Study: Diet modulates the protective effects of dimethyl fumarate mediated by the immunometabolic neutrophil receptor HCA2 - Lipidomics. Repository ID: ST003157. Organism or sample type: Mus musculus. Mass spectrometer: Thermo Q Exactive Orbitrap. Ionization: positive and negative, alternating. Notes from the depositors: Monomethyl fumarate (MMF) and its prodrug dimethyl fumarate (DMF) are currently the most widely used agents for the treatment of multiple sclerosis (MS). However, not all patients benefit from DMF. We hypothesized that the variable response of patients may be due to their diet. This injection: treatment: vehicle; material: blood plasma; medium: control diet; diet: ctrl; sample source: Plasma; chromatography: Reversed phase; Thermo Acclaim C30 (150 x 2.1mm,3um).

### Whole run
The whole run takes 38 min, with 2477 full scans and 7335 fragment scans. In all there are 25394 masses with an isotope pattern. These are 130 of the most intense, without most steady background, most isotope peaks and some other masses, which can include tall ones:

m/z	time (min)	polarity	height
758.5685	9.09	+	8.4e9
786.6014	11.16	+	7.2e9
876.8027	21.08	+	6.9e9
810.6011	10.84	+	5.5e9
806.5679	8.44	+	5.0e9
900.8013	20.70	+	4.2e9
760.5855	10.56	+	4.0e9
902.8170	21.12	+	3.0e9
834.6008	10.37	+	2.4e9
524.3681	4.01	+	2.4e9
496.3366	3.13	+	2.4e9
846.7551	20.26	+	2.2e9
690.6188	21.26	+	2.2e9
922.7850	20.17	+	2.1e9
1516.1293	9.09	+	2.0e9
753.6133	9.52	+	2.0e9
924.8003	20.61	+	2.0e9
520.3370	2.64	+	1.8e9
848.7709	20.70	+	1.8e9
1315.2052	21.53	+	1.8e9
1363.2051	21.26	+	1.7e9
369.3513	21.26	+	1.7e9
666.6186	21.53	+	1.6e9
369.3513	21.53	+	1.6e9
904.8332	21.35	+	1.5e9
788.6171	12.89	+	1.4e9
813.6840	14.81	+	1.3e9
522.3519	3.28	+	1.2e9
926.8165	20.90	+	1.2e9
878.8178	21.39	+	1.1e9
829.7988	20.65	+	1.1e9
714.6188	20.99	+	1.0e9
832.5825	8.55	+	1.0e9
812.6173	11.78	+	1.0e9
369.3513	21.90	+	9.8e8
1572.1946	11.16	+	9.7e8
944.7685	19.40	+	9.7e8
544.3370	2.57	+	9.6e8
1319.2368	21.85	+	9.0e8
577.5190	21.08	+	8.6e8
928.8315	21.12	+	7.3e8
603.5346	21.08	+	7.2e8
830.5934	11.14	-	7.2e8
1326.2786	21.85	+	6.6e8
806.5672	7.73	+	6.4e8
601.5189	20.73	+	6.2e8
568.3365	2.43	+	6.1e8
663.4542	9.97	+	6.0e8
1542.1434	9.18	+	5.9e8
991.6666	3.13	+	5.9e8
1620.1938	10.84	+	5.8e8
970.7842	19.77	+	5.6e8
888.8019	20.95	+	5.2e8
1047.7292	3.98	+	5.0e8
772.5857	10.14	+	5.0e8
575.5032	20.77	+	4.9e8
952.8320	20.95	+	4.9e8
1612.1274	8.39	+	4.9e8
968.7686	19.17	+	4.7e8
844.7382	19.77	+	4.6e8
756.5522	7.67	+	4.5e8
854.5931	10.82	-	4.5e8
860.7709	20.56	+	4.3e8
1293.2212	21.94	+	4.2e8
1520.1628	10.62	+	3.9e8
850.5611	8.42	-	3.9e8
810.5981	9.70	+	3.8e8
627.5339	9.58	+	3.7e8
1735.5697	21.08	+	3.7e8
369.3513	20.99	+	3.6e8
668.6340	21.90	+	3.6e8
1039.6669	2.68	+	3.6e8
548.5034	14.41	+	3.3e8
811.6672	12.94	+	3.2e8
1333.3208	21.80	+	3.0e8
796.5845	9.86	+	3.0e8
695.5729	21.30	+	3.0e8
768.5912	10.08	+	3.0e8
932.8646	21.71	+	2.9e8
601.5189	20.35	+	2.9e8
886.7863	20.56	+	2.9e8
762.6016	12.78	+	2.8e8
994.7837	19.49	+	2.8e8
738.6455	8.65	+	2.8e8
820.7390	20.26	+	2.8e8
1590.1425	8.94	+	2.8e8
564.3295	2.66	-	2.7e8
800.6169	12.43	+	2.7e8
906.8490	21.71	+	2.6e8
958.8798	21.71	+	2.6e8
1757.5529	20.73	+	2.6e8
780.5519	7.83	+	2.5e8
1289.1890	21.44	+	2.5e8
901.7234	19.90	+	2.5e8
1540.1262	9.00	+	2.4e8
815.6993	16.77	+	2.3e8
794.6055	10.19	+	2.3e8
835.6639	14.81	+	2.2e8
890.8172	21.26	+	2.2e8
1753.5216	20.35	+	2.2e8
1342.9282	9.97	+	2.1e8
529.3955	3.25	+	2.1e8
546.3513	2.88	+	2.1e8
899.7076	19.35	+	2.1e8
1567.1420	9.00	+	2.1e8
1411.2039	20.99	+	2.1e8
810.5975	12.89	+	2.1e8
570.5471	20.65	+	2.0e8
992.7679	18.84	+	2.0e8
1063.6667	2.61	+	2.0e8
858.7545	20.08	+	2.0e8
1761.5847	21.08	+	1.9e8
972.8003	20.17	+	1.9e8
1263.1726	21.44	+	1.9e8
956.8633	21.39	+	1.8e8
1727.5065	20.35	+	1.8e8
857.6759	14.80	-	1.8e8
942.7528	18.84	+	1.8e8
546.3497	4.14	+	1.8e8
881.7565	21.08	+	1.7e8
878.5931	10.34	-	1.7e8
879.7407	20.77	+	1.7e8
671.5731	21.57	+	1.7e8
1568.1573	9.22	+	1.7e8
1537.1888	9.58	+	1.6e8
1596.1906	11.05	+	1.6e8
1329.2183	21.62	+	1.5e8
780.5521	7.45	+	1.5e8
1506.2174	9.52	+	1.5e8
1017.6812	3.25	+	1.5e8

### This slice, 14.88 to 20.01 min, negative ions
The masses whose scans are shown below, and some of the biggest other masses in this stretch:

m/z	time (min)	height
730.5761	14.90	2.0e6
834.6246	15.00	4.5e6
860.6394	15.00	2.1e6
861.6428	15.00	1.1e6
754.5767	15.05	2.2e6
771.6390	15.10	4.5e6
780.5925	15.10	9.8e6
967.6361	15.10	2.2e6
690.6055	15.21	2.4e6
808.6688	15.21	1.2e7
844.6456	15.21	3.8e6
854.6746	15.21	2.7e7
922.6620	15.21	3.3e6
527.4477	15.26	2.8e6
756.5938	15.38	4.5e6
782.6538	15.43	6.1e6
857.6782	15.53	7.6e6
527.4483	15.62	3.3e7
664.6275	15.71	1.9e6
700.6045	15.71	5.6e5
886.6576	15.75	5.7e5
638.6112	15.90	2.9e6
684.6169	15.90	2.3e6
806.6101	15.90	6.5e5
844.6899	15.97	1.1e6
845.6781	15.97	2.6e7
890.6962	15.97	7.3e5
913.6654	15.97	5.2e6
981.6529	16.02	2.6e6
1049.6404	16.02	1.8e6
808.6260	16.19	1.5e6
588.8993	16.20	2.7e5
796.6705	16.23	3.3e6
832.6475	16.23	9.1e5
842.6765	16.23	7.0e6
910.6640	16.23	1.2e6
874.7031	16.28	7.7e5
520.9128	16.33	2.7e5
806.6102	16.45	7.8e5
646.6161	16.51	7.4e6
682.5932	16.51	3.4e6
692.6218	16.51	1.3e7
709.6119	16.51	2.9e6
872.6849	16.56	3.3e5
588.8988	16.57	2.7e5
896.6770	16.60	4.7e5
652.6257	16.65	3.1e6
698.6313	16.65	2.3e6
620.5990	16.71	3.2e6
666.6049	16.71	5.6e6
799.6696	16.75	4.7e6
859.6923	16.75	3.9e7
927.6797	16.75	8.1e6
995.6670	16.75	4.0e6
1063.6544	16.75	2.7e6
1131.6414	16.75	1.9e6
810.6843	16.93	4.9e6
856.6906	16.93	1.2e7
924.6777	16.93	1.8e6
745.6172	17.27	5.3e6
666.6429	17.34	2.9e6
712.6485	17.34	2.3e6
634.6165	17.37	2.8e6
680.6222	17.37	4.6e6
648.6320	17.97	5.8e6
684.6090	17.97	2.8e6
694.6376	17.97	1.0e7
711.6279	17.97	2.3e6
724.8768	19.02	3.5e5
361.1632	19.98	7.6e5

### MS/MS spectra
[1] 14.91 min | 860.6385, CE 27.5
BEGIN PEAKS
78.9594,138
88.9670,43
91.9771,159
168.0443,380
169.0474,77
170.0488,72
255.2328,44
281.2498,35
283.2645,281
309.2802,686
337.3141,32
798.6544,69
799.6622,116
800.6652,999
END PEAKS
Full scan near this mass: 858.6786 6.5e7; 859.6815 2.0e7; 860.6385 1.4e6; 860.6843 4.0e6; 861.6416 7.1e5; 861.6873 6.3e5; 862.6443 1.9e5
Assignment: Composition C47H91NO10P-; not identified further. Confidence 0.93. Class: Glycerophospholipids. The spectrum may be mixed.
Fragment ions: 78.9594 O3P-; 168.0443 C4H11NO4P-; 255.2328 C16H31O2-; 283.2645 C18H35O2-; 309.2802 C20H37O2-

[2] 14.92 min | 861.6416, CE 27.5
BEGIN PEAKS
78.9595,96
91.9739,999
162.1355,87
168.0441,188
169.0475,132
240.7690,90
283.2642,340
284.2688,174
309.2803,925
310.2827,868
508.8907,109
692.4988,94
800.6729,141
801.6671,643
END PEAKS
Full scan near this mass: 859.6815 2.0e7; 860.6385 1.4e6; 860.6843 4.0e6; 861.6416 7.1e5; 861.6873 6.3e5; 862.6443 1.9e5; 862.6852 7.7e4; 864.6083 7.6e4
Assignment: Composition C47H91NO10P-; not identified further. Confidence 0.91. Class: Glycerophospholipids. The selected precursor is its M+1 isotope peak.

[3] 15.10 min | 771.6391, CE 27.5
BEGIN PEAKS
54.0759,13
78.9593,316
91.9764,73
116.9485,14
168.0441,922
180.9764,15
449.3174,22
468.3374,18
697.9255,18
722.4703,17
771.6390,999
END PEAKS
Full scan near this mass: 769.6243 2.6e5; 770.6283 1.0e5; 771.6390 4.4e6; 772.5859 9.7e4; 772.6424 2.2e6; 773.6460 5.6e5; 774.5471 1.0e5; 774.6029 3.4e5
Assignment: C44H88N2O6P-; most likely C44H89N2O6P as [M-H]-. No structure assigned. Confidence 0.83. Class: Sphingolipids.
Fragment ions: 78.9593 O3P-; 168.0441 C4H11NO4P-; 771.6390 C44H88N2O6P- precursor

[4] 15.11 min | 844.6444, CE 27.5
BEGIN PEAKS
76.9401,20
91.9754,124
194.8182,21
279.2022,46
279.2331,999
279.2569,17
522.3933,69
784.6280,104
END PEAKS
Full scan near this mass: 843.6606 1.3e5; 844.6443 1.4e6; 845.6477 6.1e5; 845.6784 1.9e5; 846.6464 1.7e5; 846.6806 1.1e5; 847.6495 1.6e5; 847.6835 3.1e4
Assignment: Likely the lipid PC O-38:2 (C46H90NO7P, [M+HCOO]-). Confidence 0.71.
Fragment ions: 279.2331 C18H31O2-; 522.3933 C27H57NO6P-; 784.6280 C45H87NO7P- (C2H4O2 lost)

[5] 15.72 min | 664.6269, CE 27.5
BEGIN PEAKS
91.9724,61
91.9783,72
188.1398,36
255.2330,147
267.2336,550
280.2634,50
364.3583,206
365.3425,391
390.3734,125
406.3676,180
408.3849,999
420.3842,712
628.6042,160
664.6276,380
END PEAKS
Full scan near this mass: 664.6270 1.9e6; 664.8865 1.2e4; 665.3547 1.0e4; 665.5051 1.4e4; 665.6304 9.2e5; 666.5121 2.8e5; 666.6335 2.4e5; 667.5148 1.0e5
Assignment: Tentatively the lipid Cer 42:1;O3 (C42H83NO4, [M-H]-). Confidence 0.59.
Fragment ions: 255.2330 C16H31O2-; 267.2336 C17H31O2-; 280.2634 C18H34NO-; 364.3583 C24H46NO-; 365.3425 C24H45O2-; 390.3734 C26H48NO-; 406.3676 C26H48NO2-; 408.3849 C26H50NO2-; 420.3842 C27H50NO2-; 628.6042 C42H78NO2- (2 H2O lost); 664.6276 C42H82NO4- precursor

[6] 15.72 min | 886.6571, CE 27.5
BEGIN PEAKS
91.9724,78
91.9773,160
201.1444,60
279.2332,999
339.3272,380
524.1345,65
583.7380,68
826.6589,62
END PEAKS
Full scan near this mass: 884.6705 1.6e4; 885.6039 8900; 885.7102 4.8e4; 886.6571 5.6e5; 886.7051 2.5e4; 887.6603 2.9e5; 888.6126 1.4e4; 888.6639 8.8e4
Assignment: C49H93NO10P-; most likely C48H92NO8P as [M+HCOO]-. No structure assigned. Confidence 0.87. Class: Glycerophospholipids. A better scan would help confirm this.
Fragment ions: 279.2332 C18H31O2-; 339.3272 C22H43O2-

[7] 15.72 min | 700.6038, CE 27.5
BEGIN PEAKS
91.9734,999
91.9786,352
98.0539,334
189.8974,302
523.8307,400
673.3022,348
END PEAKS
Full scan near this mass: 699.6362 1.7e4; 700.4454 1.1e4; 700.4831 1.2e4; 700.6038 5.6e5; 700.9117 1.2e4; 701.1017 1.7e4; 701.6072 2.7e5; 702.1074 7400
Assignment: Comes out with scan 5, and the two masses fit one molecule, C42H83NO4, as [M-H]- there and [M+Cl]- here. That would make the ion C42H83ClNO4-.

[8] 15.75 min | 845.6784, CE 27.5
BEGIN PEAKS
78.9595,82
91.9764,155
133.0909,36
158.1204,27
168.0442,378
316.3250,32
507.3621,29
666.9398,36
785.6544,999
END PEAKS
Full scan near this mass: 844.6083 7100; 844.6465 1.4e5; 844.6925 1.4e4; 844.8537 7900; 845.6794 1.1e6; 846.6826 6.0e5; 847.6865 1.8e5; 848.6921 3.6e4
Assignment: Lipid: SM 41:1;O2 (C46H93N2O6P, [M+HCOO]-).
Fragment ions: 78.9595 O3P-; 168.0442 C4H11NO4P-; 785.6544 C45H90N2O6P- (C2H4O2 lost)

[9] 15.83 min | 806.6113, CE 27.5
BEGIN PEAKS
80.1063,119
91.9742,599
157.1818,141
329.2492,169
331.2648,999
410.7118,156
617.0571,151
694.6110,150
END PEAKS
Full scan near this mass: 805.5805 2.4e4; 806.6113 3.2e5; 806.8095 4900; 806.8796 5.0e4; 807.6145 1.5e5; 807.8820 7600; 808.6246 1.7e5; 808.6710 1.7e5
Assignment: Tentatively the lipid PE O-42:5 (C47H86NO7P, [M-H]-). A better scan would help confirm this. Confidence 0.57.
Fragment ions: 329.2492 C22H33O2-; 331.2648 C22H35O2-

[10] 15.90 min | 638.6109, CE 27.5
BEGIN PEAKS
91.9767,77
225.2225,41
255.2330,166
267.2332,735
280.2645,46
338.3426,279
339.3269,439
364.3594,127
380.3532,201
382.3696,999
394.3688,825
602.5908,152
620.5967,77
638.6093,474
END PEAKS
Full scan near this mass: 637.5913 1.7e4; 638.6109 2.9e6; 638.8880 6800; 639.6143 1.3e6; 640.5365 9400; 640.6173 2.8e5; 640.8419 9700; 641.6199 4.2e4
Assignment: Best ion formula, uncertain: C40H80NO4-. Another ion of the same compound would help confirm this. Confidence 0.88.
Fragment ions: 225.2225 C15H29O-; 255.2330 C16H31O2-; 267.2332 C17H31O2-; 280.2645 C18H34NO-; 338.3426 C22H44NO-; 339.3269 C22H43O2-; 364.3594 C24H46NO-; 380.3532 C24H46NO2-; 382.3696 C24H48NO2-; 394.3688 C25H48NO2-; 602.5908 C40H76NO2- (2 H2O lost); 620.5967 C40H78NO3- (H2O lost); 638.6093 C40H80NO4- precursor

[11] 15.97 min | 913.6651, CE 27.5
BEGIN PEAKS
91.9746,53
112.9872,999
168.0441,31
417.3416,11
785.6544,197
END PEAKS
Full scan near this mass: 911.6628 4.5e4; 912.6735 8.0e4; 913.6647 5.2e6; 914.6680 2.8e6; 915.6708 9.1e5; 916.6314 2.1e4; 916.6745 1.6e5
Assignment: This mass peaks at the same time as that of scan 8, and the two masses fit one molecule, C46H93N2O6P, as [M+HCOO]- there and [M+HCOO+HCOONa]- here. The ion is then C48H95N2NaO10P-.

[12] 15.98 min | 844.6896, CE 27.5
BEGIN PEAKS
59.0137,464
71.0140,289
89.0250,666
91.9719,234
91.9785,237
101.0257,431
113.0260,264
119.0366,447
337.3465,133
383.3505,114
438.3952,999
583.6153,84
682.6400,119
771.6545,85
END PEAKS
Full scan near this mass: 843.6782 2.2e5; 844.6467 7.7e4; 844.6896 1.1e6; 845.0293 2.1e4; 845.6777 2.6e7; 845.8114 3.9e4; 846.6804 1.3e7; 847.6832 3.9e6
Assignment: C48H94NO10-; most likely C48H95NO10 as [M-H]-. No structure assigned. Confidence 0.81.
Fragment ions: 59.0137 C2H3O2-; 71.0140 C3H3O2-; 89.0250 C3H5O3-; 101.0257 C4H5O3-; 113.0260 C5H5O3-; 119.0366 C4H7O4-; 337.3465 C23H45O-; 438.3952 C27H52NO3-; 682.6400 C42H84NO5-

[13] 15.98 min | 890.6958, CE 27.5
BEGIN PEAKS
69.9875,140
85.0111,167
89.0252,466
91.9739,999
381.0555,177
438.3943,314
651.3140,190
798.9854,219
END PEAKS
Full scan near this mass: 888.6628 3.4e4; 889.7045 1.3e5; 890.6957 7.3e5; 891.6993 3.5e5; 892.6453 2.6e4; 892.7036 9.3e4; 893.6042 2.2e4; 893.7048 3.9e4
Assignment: Comes out with scan 12, and together they fit one molecule, C48H95NO10, as [M-H]- there and [M+HCOO]- here. That would make the ion C49H96NO12-.

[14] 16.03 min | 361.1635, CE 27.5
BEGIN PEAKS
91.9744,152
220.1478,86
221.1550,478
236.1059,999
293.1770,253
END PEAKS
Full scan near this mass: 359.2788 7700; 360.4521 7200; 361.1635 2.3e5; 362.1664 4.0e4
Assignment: Candidate ion formulas, none certain: C20H25O6- 0.47. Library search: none.

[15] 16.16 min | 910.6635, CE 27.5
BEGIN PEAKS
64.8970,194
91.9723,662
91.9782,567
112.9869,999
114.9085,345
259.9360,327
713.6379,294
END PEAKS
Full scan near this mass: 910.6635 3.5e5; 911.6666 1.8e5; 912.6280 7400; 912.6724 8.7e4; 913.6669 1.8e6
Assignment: Composition C49H91F3NO10-; not identified further. Another ion of the same compound would help confirm this. Much of the strong signal is not assigned to this ion.

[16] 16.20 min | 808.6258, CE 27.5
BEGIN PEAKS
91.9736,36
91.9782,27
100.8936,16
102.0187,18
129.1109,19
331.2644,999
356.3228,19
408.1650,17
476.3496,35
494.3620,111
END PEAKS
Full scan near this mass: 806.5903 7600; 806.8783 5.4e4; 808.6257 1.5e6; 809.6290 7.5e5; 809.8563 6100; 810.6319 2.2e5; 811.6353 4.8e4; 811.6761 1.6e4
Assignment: Tentatively the lipid PE O-42:4 (C47H88NO7P, [M-H]-). Confidence 0.53.
Fragment ions: 331.2644 C22H35O2-; 494.3620 C25H53NO6P-

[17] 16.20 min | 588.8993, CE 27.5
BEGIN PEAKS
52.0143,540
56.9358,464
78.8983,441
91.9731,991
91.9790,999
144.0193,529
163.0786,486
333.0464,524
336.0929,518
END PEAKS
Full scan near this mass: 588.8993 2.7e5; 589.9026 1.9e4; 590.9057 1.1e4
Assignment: Reads as inorganic or metal-containing ion. A better scan would help confirm this. Confidence 0.78.

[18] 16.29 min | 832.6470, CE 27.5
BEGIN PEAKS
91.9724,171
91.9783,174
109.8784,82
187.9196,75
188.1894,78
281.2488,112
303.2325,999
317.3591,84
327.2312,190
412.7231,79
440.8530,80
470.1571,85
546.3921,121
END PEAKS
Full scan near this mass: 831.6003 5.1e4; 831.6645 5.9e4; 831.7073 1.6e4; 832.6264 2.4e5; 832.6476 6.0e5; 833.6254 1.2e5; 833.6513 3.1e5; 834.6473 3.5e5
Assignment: Likely the lipid HexCer 41:1;O2 (C47H91NO8, [M+Cl]-). Another ion of the same compound would help confirm this. Confidence 0.88.
Fragment ions: 281.2488 C18H33O2-; 303.2325 C20H31O2-; 546.3921 C30H57ClNO5-

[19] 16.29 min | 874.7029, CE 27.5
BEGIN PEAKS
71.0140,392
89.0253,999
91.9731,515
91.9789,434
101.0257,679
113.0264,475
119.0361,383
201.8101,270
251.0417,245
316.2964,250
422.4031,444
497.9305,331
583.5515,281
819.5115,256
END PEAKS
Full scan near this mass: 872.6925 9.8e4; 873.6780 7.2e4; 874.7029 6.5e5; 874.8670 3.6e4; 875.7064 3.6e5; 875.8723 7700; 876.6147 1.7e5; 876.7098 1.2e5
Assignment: Low-mass fragments fit 89.0253 C3H5O3-, 71.0140 C3H3O2-. Possible markers: 89.0253 (lactate). Formula: undetermined. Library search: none.

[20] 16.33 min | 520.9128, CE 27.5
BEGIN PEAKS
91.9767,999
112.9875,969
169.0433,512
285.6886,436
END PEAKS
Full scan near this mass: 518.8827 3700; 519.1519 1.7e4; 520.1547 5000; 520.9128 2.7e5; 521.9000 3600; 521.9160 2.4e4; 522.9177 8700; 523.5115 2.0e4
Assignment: Reads as inorganic or metal-containing ion. Confidence 0.65.

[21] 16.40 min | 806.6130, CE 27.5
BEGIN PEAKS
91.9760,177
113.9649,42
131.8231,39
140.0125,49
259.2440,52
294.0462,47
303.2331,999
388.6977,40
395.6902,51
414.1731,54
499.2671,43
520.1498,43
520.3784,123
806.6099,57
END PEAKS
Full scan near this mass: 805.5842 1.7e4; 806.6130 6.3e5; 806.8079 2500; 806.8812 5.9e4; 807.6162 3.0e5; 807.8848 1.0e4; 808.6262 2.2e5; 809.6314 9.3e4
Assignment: C47H85NO7P-; most likely C47H86NO7P as [M-H]-. No structure assigned. Confidence 0.81. Class: Glycerophospholipids.
Fragment ions: 140.0125 C2H7NO4P-; 259.2440 C19H31-; 303.2331 C20H31O2-; 520.3784 C27H55NO6P-; 806.6099 C47H85NO7P- precursor

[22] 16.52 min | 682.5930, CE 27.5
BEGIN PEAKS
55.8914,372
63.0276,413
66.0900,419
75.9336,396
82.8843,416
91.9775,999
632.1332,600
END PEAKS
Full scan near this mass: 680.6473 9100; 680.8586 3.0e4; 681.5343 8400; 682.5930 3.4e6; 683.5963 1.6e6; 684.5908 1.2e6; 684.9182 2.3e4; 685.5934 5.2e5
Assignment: Composition C42H81ClNO3-; not identified further. Another ion of the same compound would help confirm this. Much of the strong signal is not assigned to this ion.

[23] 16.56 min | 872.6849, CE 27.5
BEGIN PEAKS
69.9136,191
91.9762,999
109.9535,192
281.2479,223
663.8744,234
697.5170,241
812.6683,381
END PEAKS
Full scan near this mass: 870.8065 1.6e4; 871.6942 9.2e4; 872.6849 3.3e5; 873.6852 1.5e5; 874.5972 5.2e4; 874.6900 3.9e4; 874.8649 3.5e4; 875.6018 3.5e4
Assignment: Best ion formula, uncertain: C49H94NO11-. A better scan would help confirm this. Confidence 0.72.
Fragment ions: 281.2479 C18H33O2-; 697.5170 C39H71NO9-•; 812.6683 C47H90NO9- (C2H4O2 lost)

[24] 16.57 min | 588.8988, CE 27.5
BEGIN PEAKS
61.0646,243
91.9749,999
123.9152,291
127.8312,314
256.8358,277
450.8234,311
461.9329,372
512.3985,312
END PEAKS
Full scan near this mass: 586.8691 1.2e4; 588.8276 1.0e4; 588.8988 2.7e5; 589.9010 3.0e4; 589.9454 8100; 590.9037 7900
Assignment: Reads as inorganic or metal-containing ion. Confidence 0.65.

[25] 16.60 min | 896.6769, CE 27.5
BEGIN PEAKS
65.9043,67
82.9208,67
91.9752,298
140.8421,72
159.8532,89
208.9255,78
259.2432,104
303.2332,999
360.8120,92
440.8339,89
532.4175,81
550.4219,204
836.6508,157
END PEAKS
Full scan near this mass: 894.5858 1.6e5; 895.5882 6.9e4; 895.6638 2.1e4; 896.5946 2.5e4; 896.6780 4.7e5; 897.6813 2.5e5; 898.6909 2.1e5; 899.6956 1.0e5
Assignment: Tentatively the lipid PC O-42:4 (C50H94NO7P, [M+HCOO]-). A better scan would help confirm this. Confidence 0.67.
Fragment ions: 259.2432 C19H31-; 303.2332 C20H31O2-; 532.4175 C29H59NO5P-; 550.4219 C29H61NO6P-; 836.6508 C49H91NO7P- (C2H4O2 lost)

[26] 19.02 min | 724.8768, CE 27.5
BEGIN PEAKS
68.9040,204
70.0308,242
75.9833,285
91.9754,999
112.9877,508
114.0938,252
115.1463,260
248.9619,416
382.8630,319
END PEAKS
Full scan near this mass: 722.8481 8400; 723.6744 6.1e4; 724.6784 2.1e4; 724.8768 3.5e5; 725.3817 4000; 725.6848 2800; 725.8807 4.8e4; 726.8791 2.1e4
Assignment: Low-mass fragments fit 114.0938 C6H12NO-, 70.0308 C3H4NO-. Formula: undetermined. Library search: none.

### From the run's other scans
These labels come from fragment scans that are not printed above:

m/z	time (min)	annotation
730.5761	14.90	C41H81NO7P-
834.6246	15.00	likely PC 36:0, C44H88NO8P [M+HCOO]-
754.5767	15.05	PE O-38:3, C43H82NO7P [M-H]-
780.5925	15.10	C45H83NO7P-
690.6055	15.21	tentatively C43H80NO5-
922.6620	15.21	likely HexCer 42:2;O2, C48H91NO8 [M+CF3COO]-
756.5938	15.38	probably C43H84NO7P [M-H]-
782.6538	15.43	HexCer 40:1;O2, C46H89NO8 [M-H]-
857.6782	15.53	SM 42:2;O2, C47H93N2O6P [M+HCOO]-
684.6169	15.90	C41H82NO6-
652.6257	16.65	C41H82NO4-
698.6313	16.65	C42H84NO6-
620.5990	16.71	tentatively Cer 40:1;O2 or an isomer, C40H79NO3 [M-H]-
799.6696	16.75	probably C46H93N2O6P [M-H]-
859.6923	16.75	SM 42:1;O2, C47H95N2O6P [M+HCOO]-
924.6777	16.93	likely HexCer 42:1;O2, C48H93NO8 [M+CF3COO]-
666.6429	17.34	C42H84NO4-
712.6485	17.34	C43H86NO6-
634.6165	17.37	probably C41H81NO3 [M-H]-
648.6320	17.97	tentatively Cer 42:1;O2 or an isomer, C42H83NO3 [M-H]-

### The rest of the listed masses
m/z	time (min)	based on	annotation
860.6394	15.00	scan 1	C47H91NO10P- (the spectrum may be mixed)
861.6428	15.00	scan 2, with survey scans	probably an isotope peak of 860.6394
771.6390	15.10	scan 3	probably C44H89N2O6P [M-H]-
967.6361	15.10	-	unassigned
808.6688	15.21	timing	probably [M-H]- of the molecule that gives 922.6620 (likely HexCer 42:2;O2)
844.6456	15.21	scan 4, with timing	likely PC O-38:2, C46H90NO7P [M+HCOO]-, though it may just be [M+Cl]- of the molecule that gives 922.6620 (likely HexCer 42:2;O2)
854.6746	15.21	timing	probably [M+HCOO]- of the molecule that gives 922.6620 (likely HexCer 42:2;O2)
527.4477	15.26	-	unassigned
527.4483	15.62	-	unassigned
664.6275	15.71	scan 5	tentatively Cer 42:1;O3, C42H83NO4 [M-H]-
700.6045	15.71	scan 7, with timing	probably [M+Cl]- of the molecule that gives 664.6275 (tentatively Cer 42:1;O3)
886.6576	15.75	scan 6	probably C48H92NO8P [M+HCOO]-
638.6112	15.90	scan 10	tentatively C40H80NO4-
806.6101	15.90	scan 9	tentatively PE O-42:5, C47H86NO7P [M-H]-
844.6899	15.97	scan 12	probably C48H95NO10 [M-H]-
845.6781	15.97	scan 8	SM 41:1;O2, C46H93N2O6P [M+HCOO]-
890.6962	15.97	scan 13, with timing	probably [M+HCOO]- of the molecule that gives 844.6899 (C48H95NO10)
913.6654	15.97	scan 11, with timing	probably [M+HCOO+HCOONa]- of the molecule that gives 845.6781 (SM 41:1;O2)
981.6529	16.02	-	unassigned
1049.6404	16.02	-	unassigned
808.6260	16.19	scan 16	tentatively PE O-42:4, C47H88NO7P [M-H]-
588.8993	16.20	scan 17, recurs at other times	probably an inorganic or metal-containing ion (perhaps background, or a peak's tail)
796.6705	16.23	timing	probably [M-H]- of the molecule that gives 832.6475 (likely HexCer 41:1;O2)
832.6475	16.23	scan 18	likely HexCer 41:1;O2, C47H91NO8 [M+Cl]-
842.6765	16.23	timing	probably [M+HCOO]- of the molecule that gives 832.6475 (likely HexCer 41:1;O2)
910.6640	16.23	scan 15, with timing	probably [M+CF3COO]- of the molecule that gives 832.6475 (likely HexCer 41:1;O2)
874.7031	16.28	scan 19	unassigned
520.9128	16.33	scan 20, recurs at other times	probably an inorganic or metal-containing ion (perhaps background, or a peak's tail)
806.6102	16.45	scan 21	probably C47H86NO7P [M-H]-
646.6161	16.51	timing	probably [M-H]- of the molecule that gives 682.5932 (C42H81NO3)
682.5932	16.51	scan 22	probably C42H81ClNO3- (the spectrum may be mixed), which with 646.6161, 692.6218 and 709.6119 fits [M+Cl]- of C42H81NO3
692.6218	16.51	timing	probably [M+HCOO]- of the molecule that gives 682.5932 (C42H81NO3)
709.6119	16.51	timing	probably [M+NO3]- of the molecule that gives 682.5932 (C42H81NO3)
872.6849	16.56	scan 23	tentatively C49H94NO11-
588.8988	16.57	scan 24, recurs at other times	probably an inorganic or metal-containing ion (perhaps background, or a peak's tail)
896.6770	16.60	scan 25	tentatively PC O-42:4, C50H94NO7P [M+HCOO]-
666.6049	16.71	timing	probably [M+HCOO]- of the molecule that gives 620.5990 (tentatively Cer 40:1;O2 or an isomer)
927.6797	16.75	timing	probably [M+HCOO+HCOONa]- of the molecule that gives 859.6923 (SM 42:1;O2)
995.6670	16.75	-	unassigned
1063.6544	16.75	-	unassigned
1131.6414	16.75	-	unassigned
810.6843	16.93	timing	probably [M-H]- of the molecule that gives 924.6777 (likely HexCer 42:1;O2)
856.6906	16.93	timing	probably [M+HCOO]- of the molecule that gives 924.6777 (likely HexCer 42:1;O2)
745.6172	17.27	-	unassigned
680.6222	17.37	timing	probably [M+HCOO]- of the molecule that gives 634.6165 (C41H81NO3)
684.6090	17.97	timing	probably [M+Cl]- of the molecule that gives 648.6320 (tentatively Cer 42:1;O2 or an isomer)
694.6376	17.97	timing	probably [M+HCOO]- of the molecule that gives 648.6320 (tentatively Cer 42:1;O2 or an isomer)
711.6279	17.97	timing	probably [M+NO3]- of the molecule that gives 648.6320 (tentatively Cer 42:1;O2 or an isomer)
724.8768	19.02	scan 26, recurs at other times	unassigned (perhaps background, or a peak's tail)
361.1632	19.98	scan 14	unassigned

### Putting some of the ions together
- At 15.21 min, 3 masses probably come from one molecule, likely HexCer 42:2;O2 (C48H91NO8): 922.6620 [M+CF3COO]-, 808.6688 [M-H]- and 854.6746 [M+HCOO]-.
- At 15.71 min, 2 masses probably come from one molecule, tentatively Cer 42:1;O3 (C42H83NO4): 664.6275 [M-H]- and 700.6045 [M+Cl]-.
- At 15.97 min, 2 masses probably come from one molecule, SM 41:1;O2 (C46H93N2O6P): 845.6781 [M+HCOO]- and 913.6654 [M+HCOO+HCOONa]-.
- At 15.97 min, 2 masses probably come from one molecule, C48H95NO10: 844.6899 [M-H]- and 890.6962 [M+HCOO]-.
- At 16.23 min, 4 masses probably come from one molecule, likely HexCer 41:1;O2 (C47H91NO8): 832.6475 [M+Cl]-, 796.6705 [M-H]-, 842.6765 [M+HCOO]- and 910.6640 [M+CF3COO]-.
- At 16.51 min, 4 masses probably come from one molecule, C42H81NO3: 682.5932 [M+Cl]-, 646.6161 [M-H]-, 692.6218 [M+HCOO]- and 709.6119 [M+NO3]-.
- At 16.71 min, 2 masses probably come from one molecule, tentatively Cer 40:1;O2 or an isomer (C40H79NO3): 620.5990 [M-H]- and 666.6049 [M+HCOO]-.
- At 16.75 min, 2 masses probably come from one molecule, SM 42:1;O2 (C47H95N2O6P): 859.6923 [M+HCOO]- and 927.6797 [M+HCOO+HCOONa]-.
- At 16.93 min, 3 masses probably come from one molecule, likely HexCer 42:1;O2 (C48H93NO8): 924.6777 [M+CF3COO]-, 810.6843 [M-H]- and 856.6906 [M+HCOO]-.
- At 17.37 min, 2 masses probably come from one molecule, C41H81NO3: 634.6165 [M-H]- and 680.6222 [M+HCOO]-.
- At 17.97 min, 4 masses probably come from one molecule, tentatively Cer 42:1;O2 or an isomer (C42H83NO3): 648.6320 [M-H]-, 694.6376 [M+HCOO]-, 684.6090 [M+Cl]- and 711.6279 [M+NO3]-.